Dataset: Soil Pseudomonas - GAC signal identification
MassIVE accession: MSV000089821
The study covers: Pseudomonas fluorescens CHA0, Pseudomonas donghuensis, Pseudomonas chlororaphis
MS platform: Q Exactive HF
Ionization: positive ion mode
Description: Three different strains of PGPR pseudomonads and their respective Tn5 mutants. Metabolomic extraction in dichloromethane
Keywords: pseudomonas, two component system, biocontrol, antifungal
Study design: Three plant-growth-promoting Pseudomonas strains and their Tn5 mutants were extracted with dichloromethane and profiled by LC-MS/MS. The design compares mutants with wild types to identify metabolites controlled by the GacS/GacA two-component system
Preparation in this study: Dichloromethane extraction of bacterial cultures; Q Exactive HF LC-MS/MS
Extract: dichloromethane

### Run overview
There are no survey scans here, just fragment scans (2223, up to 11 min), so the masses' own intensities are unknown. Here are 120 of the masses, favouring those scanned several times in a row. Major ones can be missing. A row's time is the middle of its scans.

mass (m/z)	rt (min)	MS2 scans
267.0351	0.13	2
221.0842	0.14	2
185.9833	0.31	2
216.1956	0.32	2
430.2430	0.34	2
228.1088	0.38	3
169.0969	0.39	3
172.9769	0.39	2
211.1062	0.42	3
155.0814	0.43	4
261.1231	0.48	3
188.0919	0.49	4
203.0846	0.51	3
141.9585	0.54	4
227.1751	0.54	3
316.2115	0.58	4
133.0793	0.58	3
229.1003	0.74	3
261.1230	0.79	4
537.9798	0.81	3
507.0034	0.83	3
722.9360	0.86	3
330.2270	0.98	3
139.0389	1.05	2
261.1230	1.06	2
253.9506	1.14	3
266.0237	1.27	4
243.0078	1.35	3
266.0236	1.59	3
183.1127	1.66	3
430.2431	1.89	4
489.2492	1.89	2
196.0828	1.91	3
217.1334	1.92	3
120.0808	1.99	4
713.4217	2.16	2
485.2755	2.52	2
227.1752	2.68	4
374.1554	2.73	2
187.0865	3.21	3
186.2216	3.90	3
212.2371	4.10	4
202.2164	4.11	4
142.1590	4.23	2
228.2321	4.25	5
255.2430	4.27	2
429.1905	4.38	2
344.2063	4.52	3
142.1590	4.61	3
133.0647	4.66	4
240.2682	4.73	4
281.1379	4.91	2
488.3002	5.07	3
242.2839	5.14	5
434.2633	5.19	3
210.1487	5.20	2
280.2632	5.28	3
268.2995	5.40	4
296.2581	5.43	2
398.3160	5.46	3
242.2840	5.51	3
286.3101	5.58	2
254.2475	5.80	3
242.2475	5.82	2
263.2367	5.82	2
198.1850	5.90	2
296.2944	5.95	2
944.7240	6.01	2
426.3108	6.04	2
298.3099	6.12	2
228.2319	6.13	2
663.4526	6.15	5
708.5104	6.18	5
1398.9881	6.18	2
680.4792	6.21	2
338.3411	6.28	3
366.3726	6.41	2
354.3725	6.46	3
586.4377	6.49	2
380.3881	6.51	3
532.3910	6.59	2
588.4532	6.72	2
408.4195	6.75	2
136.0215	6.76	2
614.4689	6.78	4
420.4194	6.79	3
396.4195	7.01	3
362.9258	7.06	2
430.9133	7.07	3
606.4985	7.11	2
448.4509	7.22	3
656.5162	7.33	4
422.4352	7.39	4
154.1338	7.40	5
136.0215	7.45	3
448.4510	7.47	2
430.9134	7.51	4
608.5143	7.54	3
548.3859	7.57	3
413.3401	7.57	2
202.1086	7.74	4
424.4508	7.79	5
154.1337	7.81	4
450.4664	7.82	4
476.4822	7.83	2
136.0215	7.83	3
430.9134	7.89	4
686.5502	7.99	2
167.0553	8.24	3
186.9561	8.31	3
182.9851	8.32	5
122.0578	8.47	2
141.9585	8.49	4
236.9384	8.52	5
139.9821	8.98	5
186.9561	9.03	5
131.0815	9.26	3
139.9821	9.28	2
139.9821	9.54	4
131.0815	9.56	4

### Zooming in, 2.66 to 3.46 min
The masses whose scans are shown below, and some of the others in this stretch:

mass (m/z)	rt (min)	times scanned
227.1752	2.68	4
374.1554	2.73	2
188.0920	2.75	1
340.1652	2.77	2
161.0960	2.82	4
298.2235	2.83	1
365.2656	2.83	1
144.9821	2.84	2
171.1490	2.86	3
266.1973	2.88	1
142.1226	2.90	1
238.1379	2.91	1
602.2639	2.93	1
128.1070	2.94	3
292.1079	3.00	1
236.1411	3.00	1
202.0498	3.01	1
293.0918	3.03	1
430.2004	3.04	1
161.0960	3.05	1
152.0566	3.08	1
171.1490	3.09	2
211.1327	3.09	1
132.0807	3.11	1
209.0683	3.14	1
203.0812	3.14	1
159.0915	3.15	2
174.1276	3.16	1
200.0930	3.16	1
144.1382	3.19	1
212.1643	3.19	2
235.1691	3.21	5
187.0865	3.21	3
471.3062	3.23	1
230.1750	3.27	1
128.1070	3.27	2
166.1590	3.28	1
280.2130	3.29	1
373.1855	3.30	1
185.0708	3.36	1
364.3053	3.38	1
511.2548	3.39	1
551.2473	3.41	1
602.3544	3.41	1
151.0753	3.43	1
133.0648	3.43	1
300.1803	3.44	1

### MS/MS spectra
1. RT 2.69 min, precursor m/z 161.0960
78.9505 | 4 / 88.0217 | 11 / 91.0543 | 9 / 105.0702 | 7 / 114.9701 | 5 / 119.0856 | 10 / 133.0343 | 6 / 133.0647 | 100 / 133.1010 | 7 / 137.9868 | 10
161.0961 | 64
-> Ion formula C11H13O+; adduct and structure open.
Annotated peaks: 91.0543 = C7H7+ (loss of C4H6O); 105.0702 = C8H9+ (loss of C3H4O); 119.0856 = C9H11+ (loss of C2H2O); 133.0647 = C9H9O+ (loss of C2H4); 133.1010 = C10H13+ (loss of CO); 161.0961 = C11H13O+ precursor

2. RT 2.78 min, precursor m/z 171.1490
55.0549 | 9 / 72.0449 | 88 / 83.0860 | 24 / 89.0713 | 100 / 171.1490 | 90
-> Likely formula C9H18N2O ([M+H]+, ion C9H19N2O+).
Ranked candidates for C9H18N2O [M+H]+: 3-Cyclohexyl-1,1-dimethylurea, CN(C)C(=O)NC1CCCCC1 0.28; other 0.72
Annotated peaks: 55.0549 = C4H7+; 72.0449 = C3H6NO+ (loss of C6H13N); 83.0860 = C6H11+ (loss of C3H8N2O); 89.0713 = C3H9N2O+ (loss of C6H10); 171.1490 = C9H19N2O+ precursor

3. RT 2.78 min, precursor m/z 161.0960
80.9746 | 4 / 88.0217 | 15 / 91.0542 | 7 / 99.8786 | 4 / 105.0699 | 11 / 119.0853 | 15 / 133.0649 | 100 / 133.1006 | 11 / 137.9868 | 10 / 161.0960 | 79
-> Ion formula C11H13O+; adduct and structure open.
Ranked candidates for C11H14O2 [M+H-H2O]+: 3-(4-ethylphenyl)propanoic Acid, CCc1ccc(CCC(=O)O)cc1 0.12; Ethyl 3-phenylpropionate, CCOC(=O)CCc1ccccc1 0.06; other 0.82
Annotated peaks: 91.0542 = C7H7+ (loss of C4H6O); 105.0699 = C8H9+ (loss of C3H4O); 119.0853 = C9H11+ (loss of C2H2O); 133.0649 = C9H9O+ (loss of C2H4); 133.1006 = C10H13+ (loss of CO); 161.0960 = C11H13O+ precursor

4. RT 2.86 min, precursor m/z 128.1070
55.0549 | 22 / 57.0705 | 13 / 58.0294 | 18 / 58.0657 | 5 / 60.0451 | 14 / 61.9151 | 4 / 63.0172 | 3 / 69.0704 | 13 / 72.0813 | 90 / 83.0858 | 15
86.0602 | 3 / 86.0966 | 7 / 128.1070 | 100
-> Ion formula C7H14NO+; adduct and structure open.
Annotated peaks: 55.0549 = C4H7+ (loss of C3H7NO); 57.0705 = C4H9+ (loss of C3H5NO); 58.0294 = C2H4NO+ (loss of C5H10); 58.0657 = C3H8N+ (loss of C4H6O); 60.0451 = C2H6NO+ (loss of C5H8); 69.0704 = C5H9+ (loss of C2H5NO); 72.0813 = C4H10N+ (loss of C3H4O); 83.0858 = C6H11+ (loss of CH3NO); 86.0966 = C5H12N+ (loss of C2H2O); 128.1070 = C7H14NO+ precursor

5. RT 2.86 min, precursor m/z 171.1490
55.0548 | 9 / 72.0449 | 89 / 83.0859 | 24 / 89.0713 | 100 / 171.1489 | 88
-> Likely formula C9H18N2O ([M+H]+, ion C9H19N2O+).
Ranked candidates for C9H18N2O [M+H]+: 3-Cyclohexyl-1,1-dimethylurea, CN(C)C(=O)NC1CCCCC1 0.28; other 0.72
Annotated peaks: 55.0548 = C4H7+; 72.0449 = C3H6NO+ (loss of C6H13N); 83.0859 = C6H11+ (loss of C3H8N2O); 89.0713 = C3H9N2O+ (loss of C6H10); 171.1489 = C9H19N2O+ precursor

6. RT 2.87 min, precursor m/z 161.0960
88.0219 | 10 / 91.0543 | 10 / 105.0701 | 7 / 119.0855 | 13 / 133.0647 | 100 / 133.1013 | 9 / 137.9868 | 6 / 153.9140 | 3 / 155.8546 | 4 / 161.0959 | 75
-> Ion formula C11H13O+; adduct and structure open.
Annotated peaks: 91.0543 = C7H7+ (loss of C4H6O); 105.0701 = C8H9+ (loss of C3H4O); 119.0855 = C9H11+ (loss of C2H2O); 133.0647 = C9H9O+ (loss of C2H4); 133.1013 = C10H13+ (loss of CO); 161.0959 = C11H13O+ precursor

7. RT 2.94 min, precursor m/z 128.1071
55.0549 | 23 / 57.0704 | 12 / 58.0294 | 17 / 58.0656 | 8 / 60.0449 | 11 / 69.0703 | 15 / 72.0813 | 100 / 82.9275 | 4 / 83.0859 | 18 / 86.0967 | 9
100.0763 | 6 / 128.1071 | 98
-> Ion formula C7H14NO+; adduct and structure open.
Annotated peaks: 55.0549 = C4H7+ (loss of C3H7NO); 57.0704 = C4H9+ (loss of C3H5NO); 58.0294 = C2H4NO+ (loss of C5H10); 58.0656 = C3H8N+ (loss of C4H6O); 60.0449 = C2H6NO+ (loss of C5H8); 69.0703 = C5H9+ (loss of C2H5NO); 72.0813 = C4H10N+ (loss of C3H4O); 83.0859 = C6H11+ (loss of CH3NO); 86.0967 = C5H12N+ (loss of C2H2O); 100.0763 = C5H10NO+ (loss of C2H4); 128.1071 = C7H14NO+ precursor

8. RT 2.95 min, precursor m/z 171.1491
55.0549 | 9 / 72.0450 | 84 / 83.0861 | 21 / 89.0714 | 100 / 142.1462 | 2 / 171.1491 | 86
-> Likely formula C9H18N2O ([M+H]+, ion C9H19N2O+).
Ranked candidates for C9H18N2O [M+H]+: 3-Cyclohexyl-1,1-dimethylurea, CN(C)C(=O)NC1CCCCC1 0.28; other 0.72
Annotated peaks: 55.0549 = C4H7+; 72.0450 = C3H6NO+ (loss of C6H13N); 83.0861 = C6H11+ (loss of C3H8N2O); 89.0714 = C3H9N2O+ (loss of C6H10); 171.1491 = C9H19N2O+ precursor

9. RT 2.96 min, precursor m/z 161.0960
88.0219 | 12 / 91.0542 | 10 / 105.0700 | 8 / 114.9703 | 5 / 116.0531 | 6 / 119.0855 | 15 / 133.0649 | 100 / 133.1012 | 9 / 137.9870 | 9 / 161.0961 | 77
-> Ion formula C11H13O+; adduct and structure open.
Ranked candidates for C11H14O2 [M+H-H2O]+: 3-(4-ethylphenyl)propanoic Acid, CCc1ccc(CCC(=O)O)cc1 0.12; Ethyl 3-phenylpropionate, CCOC(=O)CCc1ccccc1 0.06; other 0.82
Annotated peaks: 91.0542 = C7H7+ (loss of C4H6O); 105.0700 = C8H9+ (loss of C3H4O); 119.0855 = C9H11+ (loss of C2H2O); 133.0649 = C9H9O+ (loss of C2H4); 133.1012 = C10H13+ (loss of CO); 161.0961 = C11H13O+ precursor

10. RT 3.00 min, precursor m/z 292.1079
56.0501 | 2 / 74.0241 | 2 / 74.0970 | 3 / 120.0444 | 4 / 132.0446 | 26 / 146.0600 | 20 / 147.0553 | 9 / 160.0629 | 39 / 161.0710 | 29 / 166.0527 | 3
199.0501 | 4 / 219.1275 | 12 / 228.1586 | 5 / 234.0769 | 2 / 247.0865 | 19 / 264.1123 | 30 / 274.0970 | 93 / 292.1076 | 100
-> Likely formula C17H13N3O2 ([M+H]+, ion C17H14N3O2+). Class: Diazanaphthalenes.
Ranked candidates for C17H13N3O2 [M+H]+: O=C1Nc2ccccc2C1Cc1nc2ccccc2c(=O)[nH]1 (in silico) 0.16; O=c1c2ccccc2nc2n1C1Nc3ccccc3C1(O)C2 0.05; other 0.79
Annotated peaks: 120.0444 = C7H6NO+; 132.0446 = C8H6NO+; 146.0600 = C9H8NO+; 147.0553 = C8H7N2O+; 160.0629 = C9H8N2O+•; 161.0710 = C9H9N2O+; 199.0501 = C11H7N2O2+ (loss of C6H7N); 247.0865 = C16H11N2O+ (loss of CH3NO); 264.1123 = C16H14N3O+ (loss of CO); 274.0970 = C17H12N3O+ (loss of H2O); 292.1076 = C17H14N3O2+ precursor

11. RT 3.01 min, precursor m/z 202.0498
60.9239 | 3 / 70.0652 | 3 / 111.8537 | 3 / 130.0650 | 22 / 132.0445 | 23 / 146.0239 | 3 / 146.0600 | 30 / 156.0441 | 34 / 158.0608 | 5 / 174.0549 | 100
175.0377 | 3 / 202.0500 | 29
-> Ion formula C11H8NO3+; adduct and structure open.
Annotated peaks: 130.0650 = C9H8N+ (loss of C2O3); 132.0445 = C8H6NO+ (loss of C3H2O2); 146.0600 = C9H8NO+ (loss of C2O2); 156.0441 = C10H6NO+ (loss of CH2O2); 158.0608 = C10H8NO+ (loss of CO2); 174.0549 = C10H8NO2+ (loss of CO); 202.0500 = C11H8NO3+ precursor

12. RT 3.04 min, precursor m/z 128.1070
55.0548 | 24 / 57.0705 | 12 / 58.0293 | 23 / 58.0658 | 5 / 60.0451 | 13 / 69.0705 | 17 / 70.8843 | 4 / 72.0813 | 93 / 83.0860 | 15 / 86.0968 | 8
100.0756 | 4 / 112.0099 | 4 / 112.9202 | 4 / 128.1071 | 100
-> Ion formula C7H14NO+; adduct and structure open.
Annotated peaks: 55.0548 = C4H7+ (loss of C3H7NO); 57.0705 = C4H9+ (loss of C3H5NO); 58.0293 = C2H4NO+ (loss of C5H10); 58.0658 = C3H8N+ (loss of C4H6O); 60.0451 = C2H6NO+ (loss of C5H8); 69.0705 = C5H9+ (loss of C2H5NO); 72.0813 = C4H10N+ (loss of C3H4O); 83.0860 = C6H11+ (loss of CH3NO); 86.0968 = C5H12N+ (loss of C2H2O); 100.0756 = C5H10NO+ (loss of C2H4); 128.1071 = C7H14NO+ precursor

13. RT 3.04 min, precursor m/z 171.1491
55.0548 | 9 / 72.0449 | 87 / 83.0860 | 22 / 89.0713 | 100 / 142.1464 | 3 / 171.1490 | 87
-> Likely formula C9H18N2O ([M+H]+, ion C9H19N2O+).
Ranked candidates for C9H18N2O [M+H]+: 3-Cyclohexyl-1,1-dimethylurea, CN(C)C(=O)NC1CCCCC1 0.28; other 0.72
Annotated peaks: 55.0548 = C4H7+; 72.0449 = C3H6NO+ (loss of C6H13N); 83.0860 = C6H11+ (loss of C3H8N2O); 89.0713 = C3H9N2O+ (loss of C6H10); 171.1490 = C9H19N2O+ precursor

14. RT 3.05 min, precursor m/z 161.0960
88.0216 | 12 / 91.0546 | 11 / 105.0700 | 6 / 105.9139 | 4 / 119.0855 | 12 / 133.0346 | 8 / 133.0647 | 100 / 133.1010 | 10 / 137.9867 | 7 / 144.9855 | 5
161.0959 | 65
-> Ion formula C11H13O+; adduct and structure open.
Annotated peaks: 91.0546 = C7H7+ (loss of C4H6O); 105.0700 = C8H9+ (loss of C3H4O); 119.0855 = C9H11+ (loss of C2H2O); 133.0647 = C9H9O+ (loss of C2H4); 133.1010 = C10H13+ (loss of CO); 161.0959 = C11H13O+ precursor

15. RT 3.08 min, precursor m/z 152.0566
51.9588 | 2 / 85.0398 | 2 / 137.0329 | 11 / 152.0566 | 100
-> Ion formula C5H6N5O+; adduct and structure open.
Annotated peaks: 85.0398 = C3H5N2O+ (loss of C2HN3); 152.0566 = C5H6N5O+ precursor

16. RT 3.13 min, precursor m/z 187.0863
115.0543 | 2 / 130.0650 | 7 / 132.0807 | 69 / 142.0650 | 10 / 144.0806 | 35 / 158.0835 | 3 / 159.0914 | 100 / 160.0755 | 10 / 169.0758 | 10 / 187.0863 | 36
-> Likely formula C11H10N2O ([M+H]+, ion C11H11N2O+).
Annotated peaks: 130.0650 = C9H8N+ (loss of C2H3NO); 132.0807 = C9H10N+ (loss of C2HNO); 142.0650 = C10H8N+ (loss of CH3NO); 144.0806 = C10H10N+ (loss of HNCO); 159.0914 = C10H11N2+ (loss of CO); 160.0755 = C10H10NO+ (loss of HCN); 169.0758 = C11H9N2+ (loss of H2O); 187.0863 = C11H11N2O+ precursor

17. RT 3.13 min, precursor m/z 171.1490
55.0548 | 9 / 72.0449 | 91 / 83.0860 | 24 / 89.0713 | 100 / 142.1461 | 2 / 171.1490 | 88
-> Likely formula C9H18N2O ([M+H]+, ion C9H19N2O+).
Ranked candidates for C9H18N2O [M+H]+: 3-Cyclohexyl-1,1-dimethylurea, CN(C)C(=O)NC1CCCCC1 0.28; other 0.72
Annotated peaks: 55.0548 = C4H7+; 72.0449 = C3H6NO+ (loss of C6H13N); 83.0860 = C6H11+ (loss of C3H8N2O); 89.0713 = C3H9N2O+ (loss of C6H10); 171.1490 = C9H19N2O+ precursor

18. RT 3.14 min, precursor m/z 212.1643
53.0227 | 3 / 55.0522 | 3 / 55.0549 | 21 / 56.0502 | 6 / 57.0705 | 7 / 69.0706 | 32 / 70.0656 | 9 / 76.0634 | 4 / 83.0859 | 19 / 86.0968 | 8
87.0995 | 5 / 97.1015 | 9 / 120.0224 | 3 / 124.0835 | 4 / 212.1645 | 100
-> Ion formula C12H22NO2+; adduct and structure open.
Annotated peaks: 55.0549 = C4H7+; 56.0502 = C3H6N+; 57.0705 = C4H9+; 69.0706 = C5H9+; 70.0656 = C4H8N+; 83.0859 = C6H11+; 86.0968 = C5H12N+; 97.1015 = C7H13+; 212.1645 = C12H22NO2+ precursor

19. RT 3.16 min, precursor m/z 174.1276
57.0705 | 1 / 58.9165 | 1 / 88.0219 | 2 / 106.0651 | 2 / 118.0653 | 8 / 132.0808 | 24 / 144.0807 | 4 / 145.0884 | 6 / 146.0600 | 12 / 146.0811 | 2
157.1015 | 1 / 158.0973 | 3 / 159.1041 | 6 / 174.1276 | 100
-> Likely 2,2,4-Trimethyl-1,2-dihydroquinoline, CC1=CC(C)(C)Nc2ccccc21 or a close isomer (C12H15N, [M+H]+).
Ranked candidates for C12H15N [M+H]+: 2,2,4-Trimethyl-1,2-dihydroquinoline, CC1=CC(C)(C)Nc2ccccc21 0.38; other 0.62
Annotated peaks: 57.0705 = C4H9+; 106.0651 = C7H8N+ (loss of C5H8); 118.0653 = C8H8N+ (loss of C4H8); 132.0808 = C9H10N+ (loss of C3H6); 144.0807 = C10H10N+ (loss of C2H6); 145.0884 = C10H11N+•; 157.1015 = C12H13+ (loss of NH3); 158.0973 = C11H12N+ (loss of CH4); 159.1041 = C11H13N+•; 174.1276 = C12H16N+ precursor

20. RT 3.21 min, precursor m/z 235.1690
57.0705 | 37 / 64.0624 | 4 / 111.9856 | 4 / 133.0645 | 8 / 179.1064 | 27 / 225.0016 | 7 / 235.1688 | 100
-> Likely formula C15H22O2 ([M+H]+, ion C15H23O2+).
Ranked candidates for C15H22O2 [M+H]+: 3,5-Ditert-butyl-4-hydroxybenzaldehyde, CC(C)(C)c1cc(C=O)cc(C(C)(C)C)c1O 0.35; CCc1ccc(C(=O)OC(CC)C(C)C)cc1 0.05; other 0.60
Annotated peaks: 57.0705 = C4H9+; 133.0645 = C9H9O+; 179.1064 = C11H15O2+ (loss of C4H8); 235.1688 = C15H23O2+ precursor

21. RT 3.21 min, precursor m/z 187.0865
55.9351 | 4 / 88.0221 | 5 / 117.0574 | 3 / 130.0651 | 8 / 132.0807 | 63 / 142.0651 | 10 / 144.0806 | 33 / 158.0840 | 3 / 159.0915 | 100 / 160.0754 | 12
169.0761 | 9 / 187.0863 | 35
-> Likely formula C11H10N2O ([M+H]+, ion C11H11N2O+). Class: Indoles and derivatives.
Annotated peaks: 130.0651 = C9H8N+ (loss of C2H3NO); 132.0807 = C9H10N+ (loss of C2HNO); 142.0651 = C10H8N+ (loss of CH3NO); 144.0806 = C10H10N+ (loss of HNCO); 159.0915 = C10H11N2+ (loss of CO); 160.0754 = C10H10NO+ (loss of HCN); 169.0761 = C11H9N2+ (loss of H2O); 187.0863 = C11H11N2O+ precursor

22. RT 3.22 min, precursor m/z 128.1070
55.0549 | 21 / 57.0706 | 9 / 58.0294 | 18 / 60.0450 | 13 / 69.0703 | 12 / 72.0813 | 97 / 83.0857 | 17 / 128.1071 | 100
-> Ion formula C7H14NO+; adduct and structure open.
Annotated peaks: 55.0549 = C4H7+ (loss of C3H7NO); 57.0706 = C4H9+ (loss of C3H5NO); 58.0294 = C2H4NO+ (loss of C5H10); 60.0450 = C2H6NO+ (loss of C5H8); 69.0703 = C5H9+ (loss of C2H5NO); 72.0813 = C4H10N+ (loss of C3H4O); 83.0857 = C6H11+ (loss of CH3NO); 128.1071 = C7H14NO+ precursor

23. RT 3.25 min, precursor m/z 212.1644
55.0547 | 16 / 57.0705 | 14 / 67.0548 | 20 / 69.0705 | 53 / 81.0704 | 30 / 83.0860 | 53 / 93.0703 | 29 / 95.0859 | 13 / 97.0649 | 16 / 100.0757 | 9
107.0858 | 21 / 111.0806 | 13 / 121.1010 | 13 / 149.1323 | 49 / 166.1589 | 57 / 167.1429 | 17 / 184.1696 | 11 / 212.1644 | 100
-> Ion formula C12H22NO2+; adduct and structure open.
Ranked candidates: azacyclotridecane-2,13-dione, O=C1CCCCCCCCCCC(=O)N1 as [M+H]+ 0.16; 12-amino-12-oxododecanoic acid, NC(=O)CCCCCCCCCCC(=O)O as [M+H-H2O]+ (in silico) 0.09; other 0.75
Annotated peaks: 55.0547 = C4H7+; 57.0705 = C4H9+; 67.0548 = C5H7+; 69.0705 = C5H9+; 81.0704 = C6H9+; 83.0860 = C6H11+; 93.0703 = C7H9+; 95.0859 = C7H11+; 97.0649 = C6H9O+; 100.0757 = C5H10NO+; 107.0858 = C8H11+; 111.0806 = C7H11O+; 121.1010 = C9H13+ (loss of C3H9NO2); 149.1323 = C11H17+ (loss of CH5NO2); 166.1589 = C11H20N+ (loss of CH2O2); 167.1429 = C11H19O+ (loss of CH3NO); 184.1696 = C11H22NO+ (loss of CO); 212.1644 = C12H22NO2+ precursor

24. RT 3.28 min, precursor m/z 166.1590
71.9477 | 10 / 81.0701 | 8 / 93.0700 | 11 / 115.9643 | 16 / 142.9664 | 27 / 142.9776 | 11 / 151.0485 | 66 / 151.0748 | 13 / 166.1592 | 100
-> Ion formula C11H20N+; adduct and structure open. A better scan would help confirm this.

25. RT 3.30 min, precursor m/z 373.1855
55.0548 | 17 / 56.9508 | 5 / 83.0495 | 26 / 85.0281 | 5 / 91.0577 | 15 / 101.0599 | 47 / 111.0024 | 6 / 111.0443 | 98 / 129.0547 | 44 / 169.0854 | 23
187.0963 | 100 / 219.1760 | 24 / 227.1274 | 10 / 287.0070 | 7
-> Ion formula C18H29O8+; adduct and structure open.
Annotated peaks: 55.0548 = C4H7+; 83.0495 = C5H7O+; 85.0281 = C4H5O2+; 101.0599 = C5H9O2+; 111.0443 = C6H7O2+; 129.0547 = C6H9O3+; 169.0854 = C9H13O3+; 187.0963 = C9H15O4+; 227.1274 = C12H19O4+

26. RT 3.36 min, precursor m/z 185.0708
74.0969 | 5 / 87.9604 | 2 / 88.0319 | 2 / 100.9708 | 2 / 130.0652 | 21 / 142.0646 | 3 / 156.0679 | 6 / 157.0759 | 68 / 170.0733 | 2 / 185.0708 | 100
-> Ion formula C11H9N2O+; adduct and structure open.
Annotated peaks: 130.0652 = C9H8N+ (loss of C2HNO); 142.0646 = C10H8N+ (loss of HNCO); 157.0759 = C10H9N2+ (loss of CO); 185.0708 = C11H9N2O+ precursor

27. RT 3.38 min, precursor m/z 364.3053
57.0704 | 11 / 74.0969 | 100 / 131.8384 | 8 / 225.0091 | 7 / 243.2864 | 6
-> Tentative composition C19H42NO5+.
Annotated peaks: 57.0704 = C4H9+; 74.0969 = C4H12N+

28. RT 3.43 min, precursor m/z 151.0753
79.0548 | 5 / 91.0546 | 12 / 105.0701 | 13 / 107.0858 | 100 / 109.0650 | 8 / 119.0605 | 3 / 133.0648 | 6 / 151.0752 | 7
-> Likely formula C9H10O2 ([M+H]+, ion C9H11O2+). Class: Benzene and substituted derivatives.
Ranked candidates for C9H10O2 [M+H]+: 3,4-Dimethylbenzoic acid, Cc1ccc(C(=O)O)cc1C 0.23; Hydrocinnamic acid, O=C(O)CCc1ccccc1 0.09; 3,5-dimethylbenzoic acid, Cc1cc(C)cc(C(=O)O)c1 0.08; 2,3-dimethylbenzoic acid, Cc1cccc(C(=O)O)c1C 0.07; 2,4-dimethylbenzoic acid, Cc1ccc(C(=O)O)c(C)c1 0.05; other 0.48
Annotated peaks: 79.0548 = C6H7+ (loss of C3H4O2); 91.0546 = C7H7+ (loss of C2H4O2); 105.0701 = C8H9+ (loss of CH2O2); 107.0858 = C8H11+ (loss of CO2); 109.0650 = C7H9O+ (loss of C2H2O); 133.0648 = C9H9O+ (loss of H2O); 151.0752 = C9H11O2+ precursor

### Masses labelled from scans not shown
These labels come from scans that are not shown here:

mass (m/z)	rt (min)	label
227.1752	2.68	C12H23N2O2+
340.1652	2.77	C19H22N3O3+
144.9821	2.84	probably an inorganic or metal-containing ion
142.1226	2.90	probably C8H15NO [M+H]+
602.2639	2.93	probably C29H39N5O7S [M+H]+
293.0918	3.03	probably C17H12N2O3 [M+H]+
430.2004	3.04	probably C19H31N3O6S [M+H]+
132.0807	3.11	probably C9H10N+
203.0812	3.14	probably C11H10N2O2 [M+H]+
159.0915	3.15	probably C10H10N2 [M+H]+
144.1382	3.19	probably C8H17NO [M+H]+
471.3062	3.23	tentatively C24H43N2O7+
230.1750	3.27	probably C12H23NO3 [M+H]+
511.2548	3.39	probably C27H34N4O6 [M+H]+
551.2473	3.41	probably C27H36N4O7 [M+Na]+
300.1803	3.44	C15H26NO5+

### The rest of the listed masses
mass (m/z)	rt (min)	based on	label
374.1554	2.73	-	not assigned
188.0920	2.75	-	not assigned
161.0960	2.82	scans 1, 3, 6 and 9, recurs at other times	C11H13O+ (perhaps background, or a peak's tail)
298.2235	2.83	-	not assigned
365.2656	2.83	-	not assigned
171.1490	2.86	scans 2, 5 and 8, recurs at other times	probably C9H18N2O [M+H]+ (perhaps background, or a peak's tail)
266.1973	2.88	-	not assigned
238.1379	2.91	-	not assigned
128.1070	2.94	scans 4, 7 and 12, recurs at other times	C7H14NO+ (perhaps background, or a peak's tail)
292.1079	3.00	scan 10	probably C17H13N3O2 [M+H]+
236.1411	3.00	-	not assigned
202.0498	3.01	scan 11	C11H8NO3+
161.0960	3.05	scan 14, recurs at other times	C11H13O+ (perhaps background, or a peak's tail)
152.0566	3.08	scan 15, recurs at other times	C5H6N5O+ (perhaps background, or a peak's tail)
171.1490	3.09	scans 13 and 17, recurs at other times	probably C9H18N2O [M+H]+ (perhaps background, or a peak's tail)
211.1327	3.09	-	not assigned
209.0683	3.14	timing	probably [M+Na]+ of the molecule that gives 187.0865 (C11H10N2O)
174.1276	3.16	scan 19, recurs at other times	likely 2,2,4-Trimethyl-1,2-dihydroquinoline or an isomer, C12H15N [M+H]+, usually a lab contaminant (perhaps background, or a peak's tail)
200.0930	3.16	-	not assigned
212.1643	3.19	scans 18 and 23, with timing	probably [M+H-H2O]+ of the molecule that gives 230.1750 (C12H23NO3)
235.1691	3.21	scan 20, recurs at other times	probably C15H22O2 [M+H]+ (perhaps background, or a peak's tail)
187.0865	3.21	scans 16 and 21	probably C11H10N2O [M+H]+
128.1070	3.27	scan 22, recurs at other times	C7H14NO+ (perhaps background, or a peak's tail)
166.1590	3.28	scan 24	probably C11H20N+
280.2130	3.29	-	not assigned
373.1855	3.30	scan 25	C18H29O8+
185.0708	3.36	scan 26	C11H9N2O+
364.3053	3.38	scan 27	tentatively C19H42NO5+
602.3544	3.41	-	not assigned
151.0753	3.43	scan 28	probably C9H10O2 [M+H]+
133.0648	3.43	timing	probably [M+H-H2O]+ of the molecule that gives 151.0753 (C9H10O2)

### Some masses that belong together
- At 3.21 min, 2 masses probably come from one molecule, C11H10N2O: 187.0865 [M+H]+ and 209.0683 [M+Na]+.
- At 3.27 min, 2 masses probably come from one molecule, C12H23NO3: 230.1750 [M+H]+ and 212.1643 [M+H-H2O]+.
- At 3.43 min, 2 masses probably come from one molecule, C9H10O2: 151.0753 [M+H]+ and 133.0648 [M+H-H2O]+.